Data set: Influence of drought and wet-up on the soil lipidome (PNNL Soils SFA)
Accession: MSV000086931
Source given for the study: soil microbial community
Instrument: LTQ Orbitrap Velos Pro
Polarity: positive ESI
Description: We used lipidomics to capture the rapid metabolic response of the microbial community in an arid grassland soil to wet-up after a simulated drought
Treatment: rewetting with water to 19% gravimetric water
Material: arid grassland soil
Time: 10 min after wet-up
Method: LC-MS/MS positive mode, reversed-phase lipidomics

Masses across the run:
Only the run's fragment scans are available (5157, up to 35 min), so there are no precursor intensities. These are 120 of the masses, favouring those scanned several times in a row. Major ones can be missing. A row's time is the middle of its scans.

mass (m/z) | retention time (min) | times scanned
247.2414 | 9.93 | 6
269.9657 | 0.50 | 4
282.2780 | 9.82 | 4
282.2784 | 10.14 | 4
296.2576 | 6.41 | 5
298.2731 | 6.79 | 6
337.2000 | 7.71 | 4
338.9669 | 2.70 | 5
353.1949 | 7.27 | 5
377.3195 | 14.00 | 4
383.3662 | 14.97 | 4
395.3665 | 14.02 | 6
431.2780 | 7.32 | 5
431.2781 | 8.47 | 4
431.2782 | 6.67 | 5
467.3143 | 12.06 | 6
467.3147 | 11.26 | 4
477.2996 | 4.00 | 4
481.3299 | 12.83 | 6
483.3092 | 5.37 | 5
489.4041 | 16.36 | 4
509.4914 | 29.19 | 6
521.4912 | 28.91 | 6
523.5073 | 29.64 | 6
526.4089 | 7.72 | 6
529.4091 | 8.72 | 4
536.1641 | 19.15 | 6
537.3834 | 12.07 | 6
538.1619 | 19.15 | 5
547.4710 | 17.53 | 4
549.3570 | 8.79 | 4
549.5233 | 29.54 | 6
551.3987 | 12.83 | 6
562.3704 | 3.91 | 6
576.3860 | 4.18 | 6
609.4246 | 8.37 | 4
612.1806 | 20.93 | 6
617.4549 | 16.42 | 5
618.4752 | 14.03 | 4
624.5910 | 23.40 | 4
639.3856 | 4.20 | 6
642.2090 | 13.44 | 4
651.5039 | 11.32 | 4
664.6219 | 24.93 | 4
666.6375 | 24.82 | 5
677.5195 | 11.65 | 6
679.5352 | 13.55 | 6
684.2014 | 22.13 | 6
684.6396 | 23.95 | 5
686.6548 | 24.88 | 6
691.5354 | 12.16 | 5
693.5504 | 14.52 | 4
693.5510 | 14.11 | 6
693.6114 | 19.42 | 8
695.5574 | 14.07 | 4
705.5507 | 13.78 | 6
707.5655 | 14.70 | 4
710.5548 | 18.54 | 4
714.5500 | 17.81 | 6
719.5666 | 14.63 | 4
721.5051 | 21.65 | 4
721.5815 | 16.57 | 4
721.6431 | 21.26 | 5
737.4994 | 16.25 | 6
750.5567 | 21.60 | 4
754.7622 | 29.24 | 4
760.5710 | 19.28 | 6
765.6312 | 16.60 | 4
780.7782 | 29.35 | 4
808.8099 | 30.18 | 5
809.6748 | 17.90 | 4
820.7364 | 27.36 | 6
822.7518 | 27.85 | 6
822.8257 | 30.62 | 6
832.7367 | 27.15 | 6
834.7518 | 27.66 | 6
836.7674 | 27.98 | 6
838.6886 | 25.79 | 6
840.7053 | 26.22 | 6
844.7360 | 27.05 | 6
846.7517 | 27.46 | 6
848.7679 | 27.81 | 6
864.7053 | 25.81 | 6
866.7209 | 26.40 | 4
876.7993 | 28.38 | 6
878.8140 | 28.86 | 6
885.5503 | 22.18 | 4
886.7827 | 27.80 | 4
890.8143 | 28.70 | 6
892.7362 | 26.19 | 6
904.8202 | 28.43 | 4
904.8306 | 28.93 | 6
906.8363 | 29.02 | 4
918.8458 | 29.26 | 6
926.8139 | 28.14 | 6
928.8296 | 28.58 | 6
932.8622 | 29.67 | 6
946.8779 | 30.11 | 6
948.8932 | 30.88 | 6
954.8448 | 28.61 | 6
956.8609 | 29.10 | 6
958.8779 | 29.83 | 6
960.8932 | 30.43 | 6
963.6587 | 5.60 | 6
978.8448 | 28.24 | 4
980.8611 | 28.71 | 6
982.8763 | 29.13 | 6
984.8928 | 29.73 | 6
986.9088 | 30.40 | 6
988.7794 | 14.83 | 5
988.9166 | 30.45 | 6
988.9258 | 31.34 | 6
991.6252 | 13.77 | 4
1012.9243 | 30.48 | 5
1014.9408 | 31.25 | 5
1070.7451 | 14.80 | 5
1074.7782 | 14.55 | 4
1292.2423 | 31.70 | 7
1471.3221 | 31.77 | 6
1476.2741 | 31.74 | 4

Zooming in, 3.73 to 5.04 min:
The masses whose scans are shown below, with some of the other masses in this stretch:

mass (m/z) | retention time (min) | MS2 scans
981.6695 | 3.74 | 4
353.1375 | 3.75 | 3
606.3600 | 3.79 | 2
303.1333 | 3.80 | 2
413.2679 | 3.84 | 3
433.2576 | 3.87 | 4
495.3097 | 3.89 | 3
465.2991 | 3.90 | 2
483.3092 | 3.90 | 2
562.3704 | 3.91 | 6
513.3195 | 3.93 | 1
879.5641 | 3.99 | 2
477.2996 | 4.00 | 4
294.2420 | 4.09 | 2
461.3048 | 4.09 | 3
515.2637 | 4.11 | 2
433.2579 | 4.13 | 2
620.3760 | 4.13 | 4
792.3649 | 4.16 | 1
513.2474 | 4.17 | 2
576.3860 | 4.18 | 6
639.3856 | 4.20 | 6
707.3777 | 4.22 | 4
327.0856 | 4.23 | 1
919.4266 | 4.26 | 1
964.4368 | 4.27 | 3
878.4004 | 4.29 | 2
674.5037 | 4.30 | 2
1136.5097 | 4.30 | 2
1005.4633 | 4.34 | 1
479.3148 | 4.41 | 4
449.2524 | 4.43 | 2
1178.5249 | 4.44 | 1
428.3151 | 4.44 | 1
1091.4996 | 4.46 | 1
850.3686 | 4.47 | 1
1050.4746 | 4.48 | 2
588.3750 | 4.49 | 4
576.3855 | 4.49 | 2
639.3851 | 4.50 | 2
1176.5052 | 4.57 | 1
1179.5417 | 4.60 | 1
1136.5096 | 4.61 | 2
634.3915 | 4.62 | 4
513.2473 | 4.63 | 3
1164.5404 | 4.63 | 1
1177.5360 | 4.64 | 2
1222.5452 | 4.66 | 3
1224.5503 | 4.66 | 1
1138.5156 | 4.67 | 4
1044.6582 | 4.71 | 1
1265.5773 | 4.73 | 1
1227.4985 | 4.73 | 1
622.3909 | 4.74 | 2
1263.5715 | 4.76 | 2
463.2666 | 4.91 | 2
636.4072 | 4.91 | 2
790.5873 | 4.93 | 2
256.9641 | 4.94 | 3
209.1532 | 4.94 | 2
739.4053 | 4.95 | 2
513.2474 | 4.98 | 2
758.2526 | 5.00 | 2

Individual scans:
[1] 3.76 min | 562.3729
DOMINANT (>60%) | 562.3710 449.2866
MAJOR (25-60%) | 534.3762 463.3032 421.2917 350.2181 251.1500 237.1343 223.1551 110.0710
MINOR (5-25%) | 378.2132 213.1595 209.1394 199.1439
Likely formula C28H47N7O5 ([M+H]+, ion C28H48N7O5+).
Peak assignments:
  m/z 110.0710 C5H8N3+
  m/z 199.1439 C10H19N2O2+
  m/z 209.1394 C10H17N4O+
  m/z 213.1595 C11H21N2O2+
  m/z 223.1551 C11H19N4O+
  m/z 237.1343 C11H17N4O2+
  m/z 251.1500 C12H19N4O2+
  m/z 350.2181 C17H28N5O3+
  m/z 378.2132 C18H28N5O4+
  m/z 449.2866 C22H37N6O4+
  m/z 534.3762 C27H48N7O4+
  m/z 562.3710 C28H48N7O5+ (precursor)

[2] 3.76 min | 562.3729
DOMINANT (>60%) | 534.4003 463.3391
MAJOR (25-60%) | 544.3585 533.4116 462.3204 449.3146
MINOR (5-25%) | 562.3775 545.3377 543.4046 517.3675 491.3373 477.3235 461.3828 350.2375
Likely formula C28H47N7O5 ([M+H]+, ion C28H48N7O5+). A better scan would help confirm this.
Peak assignments:
  m/z 350.2375 C14H32N5O5+
  m/z 461.3828 C25H47N7O+•
  m/z 463.3391 C24H43N6O3+
  m/z 491.3373 C28H41N7O+•
  m/z 544.3585 C28H46N7O4+

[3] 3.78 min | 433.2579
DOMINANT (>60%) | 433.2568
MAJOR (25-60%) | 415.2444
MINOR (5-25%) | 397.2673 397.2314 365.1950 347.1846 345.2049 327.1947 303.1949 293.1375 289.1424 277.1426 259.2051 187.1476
Likely formula C25H36O6 ([M+H]+, ion C25H37O6+).
Chance of each structure for C25H36O6 [M+H]+:
  0.10 Colupdox a, CC(C)=CCC12CC(C(C)(C)O)OC1=C(CC1OC1(C)C)C(O)=C(C(=O)C(C)C)C2=O
  0.90 other
Peak assignments:
  m/z 187.1476 C14H19+
  m/z 259.2051 C18H27O+
  m/z 277.1426 C16H21O4+
  m/z 289.1424 C17H21O4+
  m/z 293.1375 C16H21O5+
  m/z 303.1949 C19H27O3+
  m/z 327.1947 C21H27O3+
  m/z 345.2049 C21H29O4+
  m/z 347.1846 C20H27O5+
  m/z 365.1950 C20H29O6+
  m/z 433.2568 C25H37O6+ (precursor)

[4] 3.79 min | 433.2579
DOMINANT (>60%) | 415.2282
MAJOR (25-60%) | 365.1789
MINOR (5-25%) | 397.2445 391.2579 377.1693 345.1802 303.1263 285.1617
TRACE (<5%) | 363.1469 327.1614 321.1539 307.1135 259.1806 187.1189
Composition C25H37O6+; not identified further. A better scan would help confirm this. Some main peaks are unassigned, so the spectrum may be mixed.

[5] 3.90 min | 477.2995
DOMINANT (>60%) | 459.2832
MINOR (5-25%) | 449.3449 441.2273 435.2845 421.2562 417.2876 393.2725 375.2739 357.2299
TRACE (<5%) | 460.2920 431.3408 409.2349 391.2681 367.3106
Ion formula probably C31H41O4+. May be an in-source fragment.

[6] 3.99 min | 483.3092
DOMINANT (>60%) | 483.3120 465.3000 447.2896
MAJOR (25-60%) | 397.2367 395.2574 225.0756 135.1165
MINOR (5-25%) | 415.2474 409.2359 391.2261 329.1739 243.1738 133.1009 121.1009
Composition C30H43O5+; not identified further.
Peak assignments:
  m/z 121.1009 C9H13+
  m/z 133.1009 C10H13+
  m/z 135.1165 C10H15+
  m/z 225.0756 C11H13O5+
  m/z 243.1738 C17H23O+
  m/z 329.1739 C20H25O4+
  m/z 395.2574 C26H35O3+
  m/z 397.2367 C25H33O4+
  m/z 409.2359 C26H33O4+
  m/z 415.2474 C25H35O5+
  m/z 447.2896 C30H39O3+
  m/z 465.3000 C30H41O4+
  m/z 483.3120 C30H43O5+ (precursor)

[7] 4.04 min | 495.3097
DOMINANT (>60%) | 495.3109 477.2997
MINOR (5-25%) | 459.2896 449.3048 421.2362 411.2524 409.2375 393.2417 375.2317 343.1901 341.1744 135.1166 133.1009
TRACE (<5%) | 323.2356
Ion formula probably C31H43O5+. This ion alone may not settle the call.
Peak assignments:
  m/z 133.1009 C10H13+
  m/z 135.1166 C10H15+
  m/z 323.2356 C23H31O+
  m/z 341.1744 C21H25O4+
  m/z 343.1901 C21H27O4+
  m/z 375.2317 C26H31O2+
  m/z 393.2417 C26H33O3+
  m/z 409.2375 C26H33O4+
  m/z 411.2524 C26H35O4+
  m/z 421.2362 C27H33O4+
  m/z 449.3048 C30H41O3+
  m/z 459.2896 C31H39O3+
  m/z 477.2997 C31H41O4+
  m/z 495.3109 C31H43O5+ (precursor)

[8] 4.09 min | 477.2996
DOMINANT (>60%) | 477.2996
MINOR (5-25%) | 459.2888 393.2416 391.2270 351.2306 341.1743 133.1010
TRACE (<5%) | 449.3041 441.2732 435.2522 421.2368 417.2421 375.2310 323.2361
The ion is best explained as C31H41O4+.
Peak assignments:
  m/z 133.1010 C10H13+
  m/z 323.2361 C23H31O+
  m/z 341.1743 C21H25O4+
  m/z 351.2306 C24H31O2+
  m/z 375.2310 C26H31O2+
  m/z 391.2270 C26H31O3+
  m/z 393.2416 C26H33O3+
  m/z 417.2421 C28H33O3+
  m/z 421.2368 C27H33O4+
  m/z 435.2522 C28H35O4+
  m/z 449.3041 C30H41O3+
  m/z 459.2888 C31H39O3+
  m/z 477.2996 C31H41O4+ (precursor)

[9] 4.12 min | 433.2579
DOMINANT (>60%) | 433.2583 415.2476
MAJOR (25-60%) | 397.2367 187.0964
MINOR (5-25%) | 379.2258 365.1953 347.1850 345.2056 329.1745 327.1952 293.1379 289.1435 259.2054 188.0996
Composition C25H37O6+; not identified further.
Peak assignments:
  m/z 187.0964 C9H15O4+
  m/z 259.2054 C18H27O+
  m/z 289.1435 C17H21O4+
  m/z 293.1379 C16H21O5+
  m/z 327.1952 C21H27O3+
  m/z 329.1745 C20H25O4+
  m/z 345.2056 C21H29O4+
  m/z 347.1850 C20H27O5+
  m/z 365.1953 C20H29O6+
  m/z 379.2258 C25H31O3+
  m/z 397.2367 C25H33O4+
  m/z 415.2476 C25H35O5+
  m/z 433.2583 C25H37O6+ (precursor)

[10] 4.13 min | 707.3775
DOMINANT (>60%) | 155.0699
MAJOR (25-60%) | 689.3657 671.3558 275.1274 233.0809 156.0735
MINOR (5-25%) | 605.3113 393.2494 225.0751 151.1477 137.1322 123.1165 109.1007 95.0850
Ranked ion formulas (unconfirmed): C40H50F3N4O4+, score 0.90. The first would be C40H49F3N4O4 as [M+H]+. Assuming C40H50F3N4O4+: fragment formulas: 689.3657 C40H48F3N4O3+, 671.3558 C40H46F3N4O2+, 605.3113 C35H40F3N4O2+, 155.0699 C8H11O3+, 151.1477 C11H19+, 137.1322 C10H17+, 123.1165 C9H15+, 109.1007 C8H13+, 95.0850 C7H11+. Losses from the precursor: H2O to 689.3657, 2 H2O to 671.3558.

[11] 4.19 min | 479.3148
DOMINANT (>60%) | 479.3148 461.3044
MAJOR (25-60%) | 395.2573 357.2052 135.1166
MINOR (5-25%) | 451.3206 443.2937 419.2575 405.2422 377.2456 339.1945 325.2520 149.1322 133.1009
Composition C31H43O4+; not identified further. This ion alone may not settle the call.
Peak assignments:
  m/z 133.1009 C10H13+
  m/z 135.1166 C10H15+
  m/z 149.1322 C11H17+
  m/z 325.2520 C23H33O+
  m/z 339.1945 C22H27O3+
  m/z 357.2052 C22H29O4+
  m/z 377.2456 C26H33O2+
  m/z 395.2573 C26H35O3+
  m/z 405.2422 C27H33O3+
  m/z 419.2575 C28H35O3+
  m/z 443.2937 C31H39O2+
  m/z 451.3206 C30H43O3+
  m/z 461.3044 C31H41O3+
  m/z 479.3148 C31H43O4+ (precursor)

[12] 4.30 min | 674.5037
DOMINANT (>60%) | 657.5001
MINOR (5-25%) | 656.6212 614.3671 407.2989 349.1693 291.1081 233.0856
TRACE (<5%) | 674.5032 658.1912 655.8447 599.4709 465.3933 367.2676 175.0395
Composition C33H72NO12+; not identified further. A better scan would help confirm this.

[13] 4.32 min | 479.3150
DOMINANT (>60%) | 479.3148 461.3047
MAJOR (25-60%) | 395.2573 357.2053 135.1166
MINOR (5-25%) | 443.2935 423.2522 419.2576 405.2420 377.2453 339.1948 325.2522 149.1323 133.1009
Composition C31H43O4+; not identified further. This ion alone may not settle the call.
Peak assignments:
  m/z 133.1009 C10H13+
  m/z 135.1166 C10H15+
  m/z 149.1323 C11H17+
  m/z 325.2522 C23H33O+
  m/z 339.1948 C22H27O3+
  m/z 357.2053 C22H29O4+
  m/z 377.2453 C26H33O2+
  m/z 395.2573 C26H35O3+
  m/z 405.2420 C27H33O3+
  m/z 419.2576 C28H35O3+
  m/z 423.2522 C27H35O4+
  m/z 443.2935 C31H39O2+
  m/z 461.3047 C31H41O3+
  m/z 479.3148 C31H43O4+ (precursor)

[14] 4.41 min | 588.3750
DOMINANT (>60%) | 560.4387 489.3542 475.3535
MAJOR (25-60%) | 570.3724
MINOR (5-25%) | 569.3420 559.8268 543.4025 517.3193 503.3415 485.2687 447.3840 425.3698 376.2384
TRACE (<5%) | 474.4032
Ion formula probably C31H50N5O6+. A better scan would help confirm this.
Peak assignments:
  m/z 376.2384 C26H32O2+•
  m/z 475.3535 C28H47N2O4+

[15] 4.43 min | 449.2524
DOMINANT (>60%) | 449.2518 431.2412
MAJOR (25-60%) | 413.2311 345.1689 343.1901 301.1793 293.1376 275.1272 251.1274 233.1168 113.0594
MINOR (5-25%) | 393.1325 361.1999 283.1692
Likely formula C25H36O7 ([M+H]+, ion C25H37O7+).
Peak assignments:
  m/z 113.0594 C6H9O2+
  m/z 233.1168 C14H17O3+
  m/z 251.1274 C14H19O4+
  m/z 275.1272 C16H19O4+
  m/z 283.1692 C19H23O2+
  m/z 293.1376 C16H21O5+
  m/z 301.1793 C19H25O3+
  m/z 343.1901 C21H27O4+
  m/z 345.1689 C20H25O5+
  m/z 361.1999 C21H29O5+
  m/z 413.2311 C25H33O5+
  m/z 431.2412 C25H35O6+
  m/z 449.2518 C25H37O7+ (precursor)

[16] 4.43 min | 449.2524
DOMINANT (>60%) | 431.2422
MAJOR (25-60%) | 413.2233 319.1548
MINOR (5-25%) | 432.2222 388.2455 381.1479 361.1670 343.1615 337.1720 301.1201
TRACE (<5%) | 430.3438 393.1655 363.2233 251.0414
Likely formula C25H36O7 ([M+H]+, ion C25H37O7+). A better scan would help confirm this.
Peak assignments:
  m/z 319.1548 C18H23O5+
  m/z 431.2422 C25H35O6+

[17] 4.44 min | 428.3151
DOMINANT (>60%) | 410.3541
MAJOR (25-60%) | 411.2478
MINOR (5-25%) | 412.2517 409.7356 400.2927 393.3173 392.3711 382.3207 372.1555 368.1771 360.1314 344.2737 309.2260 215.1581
Ion formula probably C27H42NO3+. A better scan would help confirm this. Some main peaks are unassigned, so the spectrum may be mixed.

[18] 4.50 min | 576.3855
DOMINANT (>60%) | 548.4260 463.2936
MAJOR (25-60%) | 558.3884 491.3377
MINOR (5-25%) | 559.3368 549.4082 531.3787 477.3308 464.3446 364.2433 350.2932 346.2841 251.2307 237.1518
Ion formula probably C29H50N7O5+. A better scan would help confirm this.

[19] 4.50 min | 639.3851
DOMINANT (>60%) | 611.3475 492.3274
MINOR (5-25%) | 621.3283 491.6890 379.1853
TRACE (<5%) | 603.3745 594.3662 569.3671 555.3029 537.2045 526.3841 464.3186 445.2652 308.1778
Ion formula probably C34H51N6O6+. A better scan would help confirm this. Some main peaks are unassigned, so the spectrum may be mixed.

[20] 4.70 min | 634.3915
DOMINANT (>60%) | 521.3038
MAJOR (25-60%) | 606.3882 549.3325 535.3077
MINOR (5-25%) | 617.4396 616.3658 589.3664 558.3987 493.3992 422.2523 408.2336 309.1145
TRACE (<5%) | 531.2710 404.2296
Ion formula probably C31H52N7O7+. A better scan would help confirm this.

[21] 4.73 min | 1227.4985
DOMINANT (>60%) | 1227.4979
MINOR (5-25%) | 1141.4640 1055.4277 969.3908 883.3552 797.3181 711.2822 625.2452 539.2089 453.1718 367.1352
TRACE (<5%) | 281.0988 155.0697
Ion formula probably C56H84NaO28+. This ion alone may not settle the call.
Peak assignments:
  m/z 155.0697 C8H11O3+
  m/z 281.0988 C12H18NaO6+
  m/z 367.1352 C16H24NaO8+
  m/z 453.1718 C20H30NaO10+
  m/z 1227.4979 C56H84NaO28+ (precursor)

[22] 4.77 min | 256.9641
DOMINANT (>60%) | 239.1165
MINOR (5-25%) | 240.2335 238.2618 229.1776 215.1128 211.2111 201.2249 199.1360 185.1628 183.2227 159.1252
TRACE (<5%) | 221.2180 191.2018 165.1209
Reads as inorganic or metal-containing ion. A better scan would help confirm this.

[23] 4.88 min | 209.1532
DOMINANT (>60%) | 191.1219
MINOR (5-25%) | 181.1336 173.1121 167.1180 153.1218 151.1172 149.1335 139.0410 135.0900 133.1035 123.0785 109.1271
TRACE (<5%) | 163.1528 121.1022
Ion formula probably C13H21O2+. The call may need more than this one scan. Some main peaks are unassigned, so the spectrum may be mixed.

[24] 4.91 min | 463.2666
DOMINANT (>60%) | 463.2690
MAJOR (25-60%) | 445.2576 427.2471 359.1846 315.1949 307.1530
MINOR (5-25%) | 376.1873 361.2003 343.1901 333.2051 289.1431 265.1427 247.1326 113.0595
Composition C26H39O7+; not identified further.
Peak assignments:
  m/z 113.0595 C6H9O2+
  m/z 247.1326 C15H19O3+
  m/z 265.1427 C15H21O4+
  m/z 289.1431 C17H21O4+
  m/z 307.1530 C17H23O5+
  m/z 315.1949 C20H27O3+
  m/z 333.2051 C20H29O4+
  m/z 343.1901 C21H27O4+
  m/z 359.1846 C21H27O5+
  m/z 361.2003 C21H29O5+
  m/z 376.1873 C21H28O6+•
  m/z 427.2471 C26H35O5+
  m/z 445.2576 C26H37O6+
  m/z 463.2690 C26H39O7+ (precursor)

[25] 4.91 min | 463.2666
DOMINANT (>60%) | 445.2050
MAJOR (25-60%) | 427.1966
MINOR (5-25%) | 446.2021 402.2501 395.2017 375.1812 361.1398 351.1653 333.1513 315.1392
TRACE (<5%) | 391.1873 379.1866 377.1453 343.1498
Composition C26H39O7+; not identified further. A better scan would help confirm this. Some main peaks are unassigned, so the spectrum may be mixed.

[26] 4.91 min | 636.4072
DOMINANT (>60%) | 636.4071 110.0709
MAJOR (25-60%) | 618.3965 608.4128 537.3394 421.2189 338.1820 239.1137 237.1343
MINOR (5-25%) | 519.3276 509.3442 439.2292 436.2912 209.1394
Likely formula C31H53N7O7 ([M+H]+, ion C31H54N7O7+).
Peak assignments:
  m/z 110.0709 C5H8N3+
  m/z 209.1394 C10H17N4O+
  m/z 237.1343 C11H17N4O2+
  m/z 239.1137 C10H15N4O3+
  m/z 338.1820 C15H24N5O4+
  m/z 436.2912 C22H38N5O4+
  m/z 439.2292 C19H31N6O6+
  m/z 519.3276 C26H43N6O5+
  m/z 537.3394 C26H45N6O6+
  m/z 608.4128 C30H54N7O6+
  m/z 618.3965 C31H52N7O6+
  m/z 636.4071 C31H54N7O7+ (precursor)

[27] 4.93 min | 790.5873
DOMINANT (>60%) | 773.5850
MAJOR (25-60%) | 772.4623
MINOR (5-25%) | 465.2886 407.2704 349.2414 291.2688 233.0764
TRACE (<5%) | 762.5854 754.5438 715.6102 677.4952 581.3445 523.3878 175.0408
Composition C39H84NO14+; not identified further. A better scan would help confirm this.

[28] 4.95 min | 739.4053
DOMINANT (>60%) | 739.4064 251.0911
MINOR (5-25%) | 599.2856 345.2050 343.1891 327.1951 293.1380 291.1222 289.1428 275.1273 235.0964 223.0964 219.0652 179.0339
Ion formula probably C43H55N4O7+. This ion alone may not settle the call.
Peak assignments:
  m/z 327.1951 C21H27O3+
  m/z 599.2856 C34H39N4O6+
  m/z 739.4064 C43H55N4O7+ (precursor)

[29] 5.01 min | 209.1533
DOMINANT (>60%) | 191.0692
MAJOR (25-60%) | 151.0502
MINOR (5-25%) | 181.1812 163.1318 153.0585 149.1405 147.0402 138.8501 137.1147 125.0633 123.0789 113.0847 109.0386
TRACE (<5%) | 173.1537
No confident match or formula.

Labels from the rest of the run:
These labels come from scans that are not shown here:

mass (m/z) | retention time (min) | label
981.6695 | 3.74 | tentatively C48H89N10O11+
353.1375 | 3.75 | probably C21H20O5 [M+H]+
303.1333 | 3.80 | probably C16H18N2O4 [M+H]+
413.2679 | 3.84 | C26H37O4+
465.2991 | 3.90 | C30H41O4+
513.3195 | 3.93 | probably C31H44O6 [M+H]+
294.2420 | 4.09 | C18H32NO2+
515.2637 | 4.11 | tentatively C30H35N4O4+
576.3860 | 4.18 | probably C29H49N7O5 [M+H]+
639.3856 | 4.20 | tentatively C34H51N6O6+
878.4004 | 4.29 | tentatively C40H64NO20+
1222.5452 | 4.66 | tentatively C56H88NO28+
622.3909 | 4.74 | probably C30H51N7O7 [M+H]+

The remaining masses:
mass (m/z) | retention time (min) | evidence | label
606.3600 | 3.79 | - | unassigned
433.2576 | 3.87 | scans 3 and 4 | probably C25H36O6 [M+H]+
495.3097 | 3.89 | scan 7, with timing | probably [M+H-H2O]+ of the molecule that gives 513.3195 (C31H44O6)
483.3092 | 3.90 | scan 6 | C30H43O5+
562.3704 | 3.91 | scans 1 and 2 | probably C28H47N7O5 [M+H]+
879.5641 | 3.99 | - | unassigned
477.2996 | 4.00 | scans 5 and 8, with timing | probably [M+H-2H2O]+ of the molecule that gives 513.3195 (C31H44O6)
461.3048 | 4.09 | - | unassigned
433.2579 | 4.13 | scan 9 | C25H37O6+
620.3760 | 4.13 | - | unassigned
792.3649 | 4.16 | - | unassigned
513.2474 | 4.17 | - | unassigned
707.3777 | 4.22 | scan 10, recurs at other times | unassigned (perhaps background, or a peak's tail)
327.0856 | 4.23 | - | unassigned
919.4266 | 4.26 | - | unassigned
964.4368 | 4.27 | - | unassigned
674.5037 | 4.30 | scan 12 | probably C33H72NO12+
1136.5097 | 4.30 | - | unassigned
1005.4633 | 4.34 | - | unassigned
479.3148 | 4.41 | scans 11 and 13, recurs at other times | probably C31H43O4+ (perhaps background, or a peak's tail)
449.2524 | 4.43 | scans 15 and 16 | probably C25H36O7 [M+H]+
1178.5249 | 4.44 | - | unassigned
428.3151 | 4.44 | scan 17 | tentatively C27H42NO3+ (the spectrum may be mixed)
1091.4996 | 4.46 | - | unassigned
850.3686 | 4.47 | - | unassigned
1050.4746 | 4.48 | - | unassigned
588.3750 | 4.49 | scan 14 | tentatively C31H50N5O6+
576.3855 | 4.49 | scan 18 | tentatively C29H50N7O5+
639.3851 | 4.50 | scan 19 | tentatively C34H51N6O6+ (the spectrum may be mixed)
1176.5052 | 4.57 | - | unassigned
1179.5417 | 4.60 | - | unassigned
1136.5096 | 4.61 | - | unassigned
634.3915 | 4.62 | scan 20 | tentatively C31H52N7O7+
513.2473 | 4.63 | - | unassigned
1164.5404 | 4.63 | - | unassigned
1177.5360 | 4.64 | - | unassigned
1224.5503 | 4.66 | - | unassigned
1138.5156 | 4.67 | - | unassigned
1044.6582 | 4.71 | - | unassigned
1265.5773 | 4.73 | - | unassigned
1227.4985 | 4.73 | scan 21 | tentatively C56H84NaO28+
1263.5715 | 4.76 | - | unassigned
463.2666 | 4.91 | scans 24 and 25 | C26H39O7+
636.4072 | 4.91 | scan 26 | probably C31H53N7O7 [M+H]+
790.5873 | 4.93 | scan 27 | probably C39H84NO14+
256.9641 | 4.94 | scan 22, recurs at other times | probably an inorganic or metal-containing ion (perhaps background, or a peak's tail)
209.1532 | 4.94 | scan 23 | tentatively C13H21O2+ (the spectrum may be mixed)
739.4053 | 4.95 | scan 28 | tentatively C43H55N4O7+
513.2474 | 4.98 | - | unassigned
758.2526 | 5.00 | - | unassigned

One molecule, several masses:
- At 3.93 min, 3 masses probably come from one molecule, C31H44O6: 513.3195 [M+H]+, 495.3097 [M+H-H2O]+ and 477.2996 [M+H-2H2O]+.